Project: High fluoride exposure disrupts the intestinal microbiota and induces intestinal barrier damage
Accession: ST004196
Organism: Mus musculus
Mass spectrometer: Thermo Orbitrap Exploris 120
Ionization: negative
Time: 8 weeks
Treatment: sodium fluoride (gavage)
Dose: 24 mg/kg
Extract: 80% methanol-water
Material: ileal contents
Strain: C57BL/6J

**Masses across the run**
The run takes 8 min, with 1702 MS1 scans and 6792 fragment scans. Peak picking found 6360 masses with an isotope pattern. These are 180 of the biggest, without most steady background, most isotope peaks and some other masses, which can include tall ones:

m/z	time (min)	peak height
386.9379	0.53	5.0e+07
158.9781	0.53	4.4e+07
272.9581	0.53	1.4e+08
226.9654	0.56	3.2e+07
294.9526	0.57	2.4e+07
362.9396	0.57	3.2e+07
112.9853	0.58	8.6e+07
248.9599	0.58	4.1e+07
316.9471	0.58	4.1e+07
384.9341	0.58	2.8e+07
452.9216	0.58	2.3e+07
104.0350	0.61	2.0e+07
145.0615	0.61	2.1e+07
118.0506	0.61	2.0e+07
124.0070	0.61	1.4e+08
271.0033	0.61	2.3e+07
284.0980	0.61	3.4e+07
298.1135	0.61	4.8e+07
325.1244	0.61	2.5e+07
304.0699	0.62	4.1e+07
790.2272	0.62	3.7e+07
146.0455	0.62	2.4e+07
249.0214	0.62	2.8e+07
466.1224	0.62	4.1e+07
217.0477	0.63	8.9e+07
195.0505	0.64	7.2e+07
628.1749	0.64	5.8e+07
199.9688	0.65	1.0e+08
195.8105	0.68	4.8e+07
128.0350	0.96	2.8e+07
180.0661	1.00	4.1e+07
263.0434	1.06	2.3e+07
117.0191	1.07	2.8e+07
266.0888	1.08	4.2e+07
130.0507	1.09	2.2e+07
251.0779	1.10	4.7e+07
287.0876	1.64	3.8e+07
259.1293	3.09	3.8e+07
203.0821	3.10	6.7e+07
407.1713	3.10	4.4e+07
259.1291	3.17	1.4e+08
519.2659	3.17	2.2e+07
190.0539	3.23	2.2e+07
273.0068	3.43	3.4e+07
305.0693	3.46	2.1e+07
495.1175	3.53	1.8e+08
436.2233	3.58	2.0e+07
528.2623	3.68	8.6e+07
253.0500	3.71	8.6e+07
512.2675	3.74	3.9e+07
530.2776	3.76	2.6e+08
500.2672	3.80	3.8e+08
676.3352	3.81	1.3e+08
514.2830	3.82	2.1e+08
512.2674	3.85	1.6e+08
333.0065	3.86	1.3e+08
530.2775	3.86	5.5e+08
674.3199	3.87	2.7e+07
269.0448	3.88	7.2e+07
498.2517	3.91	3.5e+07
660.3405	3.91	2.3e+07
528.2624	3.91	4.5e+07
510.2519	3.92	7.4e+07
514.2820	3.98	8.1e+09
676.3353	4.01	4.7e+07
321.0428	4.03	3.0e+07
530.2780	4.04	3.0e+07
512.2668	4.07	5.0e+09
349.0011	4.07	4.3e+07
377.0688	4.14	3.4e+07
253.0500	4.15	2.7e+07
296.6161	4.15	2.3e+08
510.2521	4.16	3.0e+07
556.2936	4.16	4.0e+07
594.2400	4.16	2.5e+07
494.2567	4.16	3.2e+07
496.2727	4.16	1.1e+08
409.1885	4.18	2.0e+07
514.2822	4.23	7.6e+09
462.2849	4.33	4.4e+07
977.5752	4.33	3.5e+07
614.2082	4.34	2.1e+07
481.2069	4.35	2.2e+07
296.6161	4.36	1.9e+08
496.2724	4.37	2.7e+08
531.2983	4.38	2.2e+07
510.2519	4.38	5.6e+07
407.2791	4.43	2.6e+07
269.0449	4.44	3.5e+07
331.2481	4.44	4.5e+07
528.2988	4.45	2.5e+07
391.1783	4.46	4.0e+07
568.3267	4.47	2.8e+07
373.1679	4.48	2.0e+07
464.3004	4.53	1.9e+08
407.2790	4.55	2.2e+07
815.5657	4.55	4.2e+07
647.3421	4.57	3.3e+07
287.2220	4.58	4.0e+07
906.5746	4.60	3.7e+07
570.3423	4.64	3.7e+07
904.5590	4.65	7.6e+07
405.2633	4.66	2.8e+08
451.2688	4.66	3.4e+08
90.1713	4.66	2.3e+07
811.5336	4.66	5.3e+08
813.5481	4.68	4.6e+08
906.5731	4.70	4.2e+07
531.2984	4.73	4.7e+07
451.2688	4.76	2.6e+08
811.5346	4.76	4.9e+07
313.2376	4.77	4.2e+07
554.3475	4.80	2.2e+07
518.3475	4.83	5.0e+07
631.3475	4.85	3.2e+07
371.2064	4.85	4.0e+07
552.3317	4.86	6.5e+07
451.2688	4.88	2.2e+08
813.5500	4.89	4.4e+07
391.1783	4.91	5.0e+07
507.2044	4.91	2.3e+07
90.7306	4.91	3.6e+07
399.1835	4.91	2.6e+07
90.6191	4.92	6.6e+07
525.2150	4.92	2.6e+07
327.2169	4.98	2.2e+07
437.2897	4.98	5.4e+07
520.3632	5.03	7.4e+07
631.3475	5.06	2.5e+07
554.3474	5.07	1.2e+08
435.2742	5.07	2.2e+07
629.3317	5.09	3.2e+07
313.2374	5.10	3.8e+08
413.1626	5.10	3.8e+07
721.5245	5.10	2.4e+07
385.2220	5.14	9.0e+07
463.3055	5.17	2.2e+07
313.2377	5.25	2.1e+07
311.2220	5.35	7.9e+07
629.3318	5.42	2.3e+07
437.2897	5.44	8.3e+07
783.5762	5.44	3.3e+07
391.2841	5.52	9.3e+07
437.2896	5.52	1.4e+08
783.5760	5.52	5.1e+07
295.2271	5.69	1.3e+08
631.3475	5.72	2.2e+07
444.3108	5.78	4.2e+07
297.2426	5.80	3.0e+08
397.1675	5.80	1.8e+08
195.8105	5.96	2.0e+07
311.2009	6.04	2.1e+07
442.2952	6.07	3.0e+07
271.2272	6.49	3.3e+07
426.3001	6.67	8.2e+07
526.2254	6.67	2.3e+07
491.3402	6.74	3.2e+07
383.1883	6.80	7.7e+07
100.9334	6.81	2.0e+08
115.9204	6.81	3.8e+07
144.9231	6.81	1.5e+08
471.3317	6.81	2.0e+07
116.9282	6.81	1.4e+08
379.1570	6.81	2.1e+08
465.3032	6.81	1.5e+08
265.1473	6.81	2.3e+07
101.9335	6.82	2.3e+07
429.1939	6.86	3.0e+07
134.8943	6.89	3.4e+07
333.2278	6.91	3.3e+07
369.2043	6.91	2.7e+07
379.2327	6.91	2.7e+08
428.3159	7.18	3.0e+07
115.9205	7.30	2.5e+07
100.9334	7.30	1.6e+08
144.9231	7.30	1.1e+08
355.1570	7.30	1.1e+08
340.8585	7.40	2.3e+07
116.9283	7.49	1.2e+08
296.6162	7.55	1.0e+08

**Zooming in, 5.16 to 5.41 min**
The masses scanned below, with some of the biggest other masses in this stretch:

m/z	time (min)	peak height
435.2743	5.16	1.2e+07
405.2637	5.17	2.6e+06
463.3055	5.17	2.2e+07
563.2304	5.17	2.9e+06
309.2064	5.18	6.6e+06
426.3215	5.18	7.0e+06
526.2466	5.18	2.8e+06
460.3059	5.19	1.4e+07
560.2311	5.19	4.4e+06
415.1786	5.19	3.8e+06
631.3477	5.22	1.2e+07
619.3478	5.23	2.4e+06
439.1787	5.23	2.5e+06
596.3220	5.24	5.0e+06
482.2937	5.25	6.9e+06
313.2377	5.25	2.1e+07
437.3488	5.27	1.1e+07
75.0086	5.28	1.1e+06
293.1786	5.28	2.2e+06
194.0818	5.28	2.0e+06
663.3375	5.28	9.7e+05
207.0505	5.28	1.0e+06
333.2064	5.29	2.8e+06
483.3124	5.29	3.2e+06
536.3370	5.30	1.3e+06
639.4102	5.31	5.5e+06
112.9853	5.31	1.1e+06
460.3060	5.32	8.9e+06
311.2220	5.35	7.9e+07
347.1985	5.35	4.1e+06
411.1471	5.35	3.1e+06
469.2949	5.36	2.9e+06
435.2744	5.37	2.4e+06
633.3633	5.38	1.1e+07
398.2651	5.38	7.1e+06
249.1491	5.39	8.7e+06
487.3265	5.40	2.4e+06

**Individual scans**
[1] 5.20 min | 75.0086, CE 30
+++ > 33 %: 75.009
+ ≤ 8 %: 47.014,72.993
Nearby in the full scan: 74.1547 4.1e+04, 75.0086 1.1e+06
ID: Composition C2H3O3-; not identified further. A better scan would help confirm this.

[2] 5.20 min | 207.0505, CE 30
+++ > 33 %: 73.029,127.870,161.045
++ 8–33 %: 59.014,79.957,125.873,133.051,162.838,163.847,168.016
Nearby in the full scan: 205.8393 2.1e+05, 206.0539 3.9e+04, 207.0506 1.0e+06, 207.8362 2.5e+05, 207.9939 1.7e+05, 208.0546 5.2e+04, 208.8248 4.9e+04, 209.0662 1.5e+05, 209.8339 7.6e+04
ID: Composition C7H11O7-; not identified further. Confidence 0.99.
Annotated peaks: m/z 161.045 C6H9O5- | m/z 133.051 C5H9O4- | m/z 73.029 C3H5O2- | m/z 59.014 C2H3O2-

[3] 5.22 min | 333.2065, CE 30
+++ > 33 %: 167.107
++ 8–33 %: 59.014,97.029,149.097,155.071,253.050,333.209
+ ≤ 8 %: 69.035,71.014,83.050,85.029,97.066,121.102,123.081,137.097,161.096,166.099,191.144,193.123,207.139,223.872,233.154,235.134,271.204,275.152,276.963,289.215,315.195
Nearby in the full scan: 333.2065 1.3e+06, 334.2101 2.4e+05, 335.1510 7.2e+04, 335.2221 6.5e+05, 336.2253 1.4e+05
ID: C20H29O4-; most likely C20H30O4 as [M-H]-. No structure assigned. Confidence 0.99.
Annotated peaks: m/z 333.209 precursor | m/z 315.195 C20H27O3- | m/z 235.134 C14H19O3- | m/z 233.154 C15H21O2- | m/z 207.139 C13H19O2- | m/z 193.123 C12H17O2- | m/z 167.107 C10H15O2- | m/z 155.071 C8H11O3- | m/z 149.097 C10H13O- | m/z 137.097 C9H13O- | m/z 121.102 C9H13- | m/z 97.066 C6H9O- | m/z 97.029 C5H5O2- | m/z 85.029 C4H5O2- | m/z 83.050 C5H7O- | m/z 69.035 C4H5O- | m/z 59.014 C2H3O2-

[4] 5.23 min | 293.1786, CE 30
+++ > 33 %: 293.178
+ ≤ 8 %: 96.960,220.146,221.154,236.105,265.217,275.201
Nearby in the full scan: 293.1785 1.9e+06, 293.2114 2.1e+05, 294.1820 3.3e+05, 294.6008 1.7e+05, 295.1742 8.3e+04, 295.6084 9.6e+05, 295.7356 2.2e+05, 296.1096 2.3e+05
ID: Tentatively Myristyl sulfate, CCCCCCCCCCCCCCOS(=O)(=O)O or a related isomer (C14H30O4S, [M-H]-). Confidence 0.56.
Annotated peaks: m/z 293.178 precursor | m/z 221.154 C14H21O2- | m/z 96.960 HO4S-

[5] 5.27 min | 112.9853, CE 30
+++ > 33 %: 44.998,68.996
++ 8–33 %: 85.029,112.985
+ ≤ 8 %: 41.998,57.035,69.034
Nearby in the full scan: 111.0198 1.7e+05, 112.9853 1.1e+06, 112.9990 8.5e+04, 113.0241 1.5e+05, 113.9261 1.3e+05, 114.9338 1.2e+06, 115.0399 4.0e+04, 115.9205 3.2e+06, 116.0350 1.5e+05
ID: Composition C2F3O2-; not identified further. Some main peaks are unassigned, so the spectrum may be mixed.

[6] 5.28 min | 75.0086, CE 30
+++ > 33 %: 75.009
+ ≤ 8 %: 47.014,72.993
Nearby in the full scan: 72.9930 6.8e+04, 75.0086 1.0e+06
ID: Composition C2H3O3-; not identified further. A better scan would help confirm this.

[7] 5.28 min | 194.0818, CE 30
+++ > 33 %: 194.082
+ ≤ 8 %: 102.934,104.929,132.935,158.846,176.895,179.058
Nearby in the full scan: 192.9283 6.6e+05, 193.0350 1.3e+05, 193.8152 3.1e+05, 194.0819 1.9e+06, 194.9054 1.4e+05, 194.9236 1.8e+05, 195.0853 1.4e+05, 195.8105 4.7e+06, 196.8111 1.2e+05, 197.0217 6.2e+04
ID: Likely inorganic or metal-containing ion. Confidence 0.80.

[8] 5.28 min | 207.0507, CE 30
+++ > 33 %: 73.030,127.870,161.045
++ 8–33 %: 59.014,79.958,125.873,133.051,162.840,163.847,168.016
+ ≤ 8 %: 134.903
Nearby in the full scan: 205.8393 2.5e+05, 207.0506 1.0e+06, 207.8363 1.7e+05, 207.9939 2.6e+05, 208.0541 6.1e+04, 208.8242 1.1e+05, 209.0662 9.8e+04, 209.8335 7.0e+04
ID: Composition C7H11O7-; not identified further. Some main peaks are unassigned, so the spectrum may be mixed.

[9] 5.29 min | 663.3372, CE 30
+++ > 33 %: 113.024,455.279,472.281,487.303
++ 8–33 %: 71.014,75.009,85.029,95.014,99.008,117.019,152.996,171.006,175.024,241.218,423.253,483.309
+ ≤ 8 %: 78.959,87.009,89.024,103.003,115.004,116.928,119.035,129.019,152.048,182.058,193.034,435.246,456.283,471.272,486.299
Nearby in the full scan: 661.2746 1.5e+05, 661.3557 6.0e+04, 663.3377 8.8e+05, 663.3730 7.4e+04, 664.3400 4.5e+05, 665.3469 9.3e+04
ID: Composition C35H51O12-; not identified further. Confidence 0.98.
Annotated peaks: m/z 483.309 C30H43O5- | m/z 472.281 C28H40O6-• | m/z 455.279 C28H39O5- | m/z 423.253 C27H35O4- | m/z 241.218 C15H29O2- | m/z 193.034 C6H9O7- | m/z 175.024 C6H7O6- | m/z 129.019 C5H5O4- | m/z 119.035 C4H7O4- | m/z 117.019 C4H5O4- | m/z 115.004 C4H3O4- | m/z 113.024 C5H5O3- | m/z 103.003 C3H3O4- | m/z 99.008 C4H3O3- | m/z 95.014 C5H3O2- | m/z 89.024 C3H5O3- | m/z 87.009 C3H3O3- | m/z 85.029 C4H5O2- | m/z 75.009 C2H3O3- | m/z 71.014 C3H3O2-

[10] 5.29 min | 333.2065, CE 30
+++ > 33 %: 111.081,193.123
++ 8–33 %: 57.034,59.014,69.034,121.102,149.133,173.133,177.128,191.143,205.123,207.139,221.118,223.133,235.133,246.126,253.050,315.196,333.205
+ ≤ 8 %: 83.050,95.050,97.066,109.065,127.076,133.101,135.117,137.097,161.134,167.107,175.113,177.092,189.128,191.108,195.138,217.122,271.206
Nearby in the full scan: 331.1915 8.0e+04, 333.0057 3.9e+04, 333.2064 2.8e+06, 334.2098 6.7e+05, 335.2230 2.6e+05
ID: Likely the lipid FA 20:5;O2 (C20H30O4, [M-H]-). Confidence 0.77.
Annotated peaks: m/z 333.205 precursor | m/z 315.196 C20H27O3- | m/z 271.206 C19H27O- | m/z 246.126 C15H18O3-• | m/z 235.133 C14H19O3- | m/z 223.133 C13H19O3- | m/z 221.118 C13H17O3- | m/z 217.122 C14H17O2- | m/z 207.139 C13H19O2- | m/z 205.123 C13H17O2- | m/z 195.138 C12H19O2- | m/z 193.123 C12H17O2- | m/z 191.143 C13H19O- | m/z 189.128 C13H17O- | m/z 177.128 C12H17O- | m/z 177.092 C11H13O2- | m/z 175.113 C12H15O- | m/z 173.133 C13H17- | m/z 167.107 C10H15O2- | m/z 161.134 C12H17- | m/z 149.133 C11H17- | m/z 137.097 C9H13O- | m/z 135.117 C10H15- | m/z 133.101 C10H13- | m/z 127.076 C7H11O2- | m/z 121.102 C9H13- | m/z 111.081 C7H11O- | m/z 109.065 C7H9O- | m/z 97.066 C6H9O- | m/z 95.050 C6H7O- | m/z 83.050 C5H7O- | m/z 69.034 C4H5O- | m/z 59.014 C2H3O2- | m/z 57.034 C3H5O-

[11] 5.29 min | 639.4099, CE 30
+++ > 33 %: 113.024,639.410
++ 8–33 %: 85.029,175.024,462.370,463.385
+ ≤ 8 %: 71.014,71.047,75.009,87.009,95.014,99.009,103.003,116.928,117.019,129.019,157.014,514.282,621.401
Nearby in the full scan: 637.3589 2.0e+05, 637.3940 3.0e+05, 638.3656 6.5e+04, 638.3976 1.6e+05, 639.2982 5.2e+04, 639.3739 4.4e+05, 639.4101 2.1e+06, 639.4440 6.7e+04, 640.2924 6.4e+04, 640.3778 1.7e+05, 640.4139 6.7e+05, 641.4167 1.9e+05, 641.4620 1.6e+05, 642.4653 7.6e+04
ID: C35H59O10-; most likely C35H60O10 as [M-H]-. No structure assigned. Confidence 0.98.
Annotated peaks: m/z 639.410 precursor | m/z 621.401 C35H57O9- | m/z 462.370 C29H50O4-• | m/z 175.024 C6H7O6- | m/z 157.014 C6H5O5- | m/z 129.019 C5H5O4- | m/z 117.019 C4H5O4- | m/z 113.024 C5H5O3- | m/z 103.003 C3H3O4- | m/z 99.009 C4H3O3- | m/z 95.014 C5H3O2- | m/z 87.009 C3H3O3- | m/z 85.029 C4H5O2- | m/z 75.009 C2H3O3- | m/z 71.014 C3H3O2-

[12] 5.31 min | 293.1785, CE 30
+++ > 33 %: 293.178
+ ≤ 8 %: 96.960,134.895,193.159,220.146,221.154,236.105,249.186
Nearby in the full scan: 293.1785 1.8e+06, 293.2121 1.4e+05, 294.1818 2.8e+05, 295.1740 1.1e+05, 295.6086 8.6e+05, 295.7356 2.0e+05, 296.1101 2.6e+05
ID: Tentatively Myristyl sulfate, CCCCCCCCCCCCCCOS(=O)(=O)O or a related isomer (C14H30O4S, [M-H]-). Confidence 0.63. Class: Organic sulfuric acids and derivatives. A better scan would help confirm this.
Annotated peaks: m/z 293.178 precursor | m/z 221.154 C14H21O2- | m/z 193.159 C13H21O- | m/z 96.960 HO4S-

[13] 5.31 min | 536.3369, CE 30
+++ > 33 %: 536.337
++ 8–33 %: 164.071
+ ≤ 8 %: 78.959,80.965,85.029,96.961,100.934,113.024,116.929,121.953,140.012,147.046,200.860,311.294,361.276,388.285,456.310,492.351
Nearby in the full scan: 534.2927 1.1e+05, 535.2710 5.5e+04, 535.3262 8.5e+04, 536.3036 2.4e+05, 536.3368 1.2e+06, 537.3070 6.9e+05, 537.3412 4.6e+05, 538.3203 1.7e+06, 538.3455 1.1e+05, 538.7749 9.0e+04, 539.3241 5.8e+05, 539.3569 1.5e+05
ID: Best ion formula, uncertain: C33H46NO5-. Confidence 0.83.
Annotated peaks: m/z 536.337 precursor | m/z 456.310 C28H42NO4- | m/z 388.285 C24H38NO3- | m/z 361.276 C26H35N-• | m/z 311.294 C20H39O2- | m/z 164.071 C9H10NO2- | m/z 147.046 C9H7O2- | m/z 113.024 C5H5O3- | m/z 85.029 C4H5O2-
Candidates for C33H47NO5 [M-H]-, with the chance of each: 7-oxophenylalaninolithocholic acid, CC(CCC(=O)NC(Cc1ccccc1)C(=O)O)C1CCC2C3C(=O)CC4CC(O)CCC4(C)C3CCC12C (15%) | CC(CCC(=O)NC(Cc1ccccc1)C(=O)O)C1CCC2C3CCC4CC(=O)CCC4(C)C3CC(O)C12C (in silico) (4%) | CC(CCC(=O)NC(Cc1ccccc1)C(=O)O)C1CCC2C3CCC4CC(O)CCC4(C)C3CC(=O)C12C (in silico) (3%) | other (78%)

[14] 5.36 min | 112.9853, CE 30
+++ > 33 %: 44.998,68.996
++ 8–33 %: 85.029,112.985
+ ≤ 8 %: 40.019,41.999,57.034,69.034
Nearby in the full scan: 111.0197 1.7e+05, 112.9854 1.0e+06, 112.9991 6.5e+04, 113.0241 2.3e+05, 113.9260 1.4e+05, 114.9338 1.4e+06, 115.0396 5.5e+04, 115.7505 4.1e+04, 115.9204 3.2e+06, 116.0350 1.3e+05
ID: Composition C2F3O2-; not identified further. Some main peaks are unassigned, so the spectrum may be mixed.

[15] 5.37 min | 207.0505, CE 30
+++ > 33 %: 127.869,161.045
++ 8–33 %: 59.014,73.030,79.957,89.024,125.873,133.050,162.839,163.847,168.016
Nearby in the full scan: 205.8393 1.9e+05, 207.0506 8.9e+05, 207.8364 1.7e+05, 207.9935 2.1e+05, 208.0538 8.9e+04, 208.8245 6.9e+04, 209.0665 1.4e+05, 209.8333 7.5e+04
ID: Composition C7H11O7-; not identified further. Confidence 0.99.
Annotated peaks: m/z 161.045 C6H9O5- | m/z 133.050 C5H9O4- | m/z 89.024 C3H5O3- | m/z 73.030 C3H5O2- | m/z 59.014 C2H3O2-

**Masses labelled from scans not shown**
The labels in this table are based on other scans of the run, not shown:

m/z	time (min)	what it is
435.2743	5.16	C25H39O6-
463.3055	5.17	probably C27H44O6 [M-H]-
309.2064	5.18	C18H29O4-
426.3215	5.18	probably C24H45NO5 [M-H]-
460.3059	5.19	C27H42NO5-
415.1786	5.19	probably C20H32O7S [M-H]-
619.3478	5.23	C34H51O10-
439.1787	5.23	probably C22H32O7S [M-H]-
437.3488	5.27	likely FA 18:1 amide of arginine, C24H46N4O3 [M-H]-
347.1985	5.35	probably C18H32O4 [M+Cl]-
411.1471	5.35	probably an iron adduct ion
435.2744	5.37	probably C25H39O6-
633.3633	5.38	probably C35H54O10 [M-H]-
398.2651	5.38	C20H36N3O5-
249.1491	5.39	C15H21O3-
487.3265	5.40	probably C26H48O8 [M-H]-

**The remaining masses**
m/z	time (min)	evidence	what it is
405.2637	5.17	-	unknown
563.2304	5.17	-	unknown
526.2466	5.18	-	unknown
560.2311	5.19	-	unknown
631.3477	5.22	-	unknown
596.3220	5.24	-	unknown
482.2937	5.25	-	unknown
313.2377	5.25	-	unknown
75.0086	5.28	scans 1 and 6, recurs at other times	probably C2H3O3- (perhaps background, or a peak's tail)
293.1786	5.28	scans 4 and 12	tentatively Myristyl sulfate or an isomer, C14H30O4S [M-H]-, usually a lab contaminant
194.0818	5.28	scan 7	probably an inorganic or metal-containing ion
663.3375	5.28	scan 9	C35H51O12-
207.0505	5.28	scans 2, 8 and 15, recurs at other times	C7H11O7- (perhaps background, or a peak's tail)
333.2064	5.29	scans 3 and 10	likely FA 20:5;O2, C20H30O4 [M-H]-
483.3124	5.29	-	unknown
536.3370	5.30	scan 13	tentatively C33H46NO5-
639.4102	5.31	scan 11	probably C35H60O10 [M-H]-
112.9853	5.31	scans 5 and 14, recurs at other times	probably C2F3O2- (the spectrum may be mixed) (perhaps background, or a peak's tail)
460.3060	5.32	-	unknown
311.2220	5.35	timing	probably [M-H]- of the molecule that gives 347.1985 (C18H32O4)
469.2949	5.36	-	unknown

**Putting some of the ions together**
- At 5.35 min, 2 masses probably come from one molecule, C18H32O4: 347.1985 [M+Cl]- and 311.2220 [M-H]-.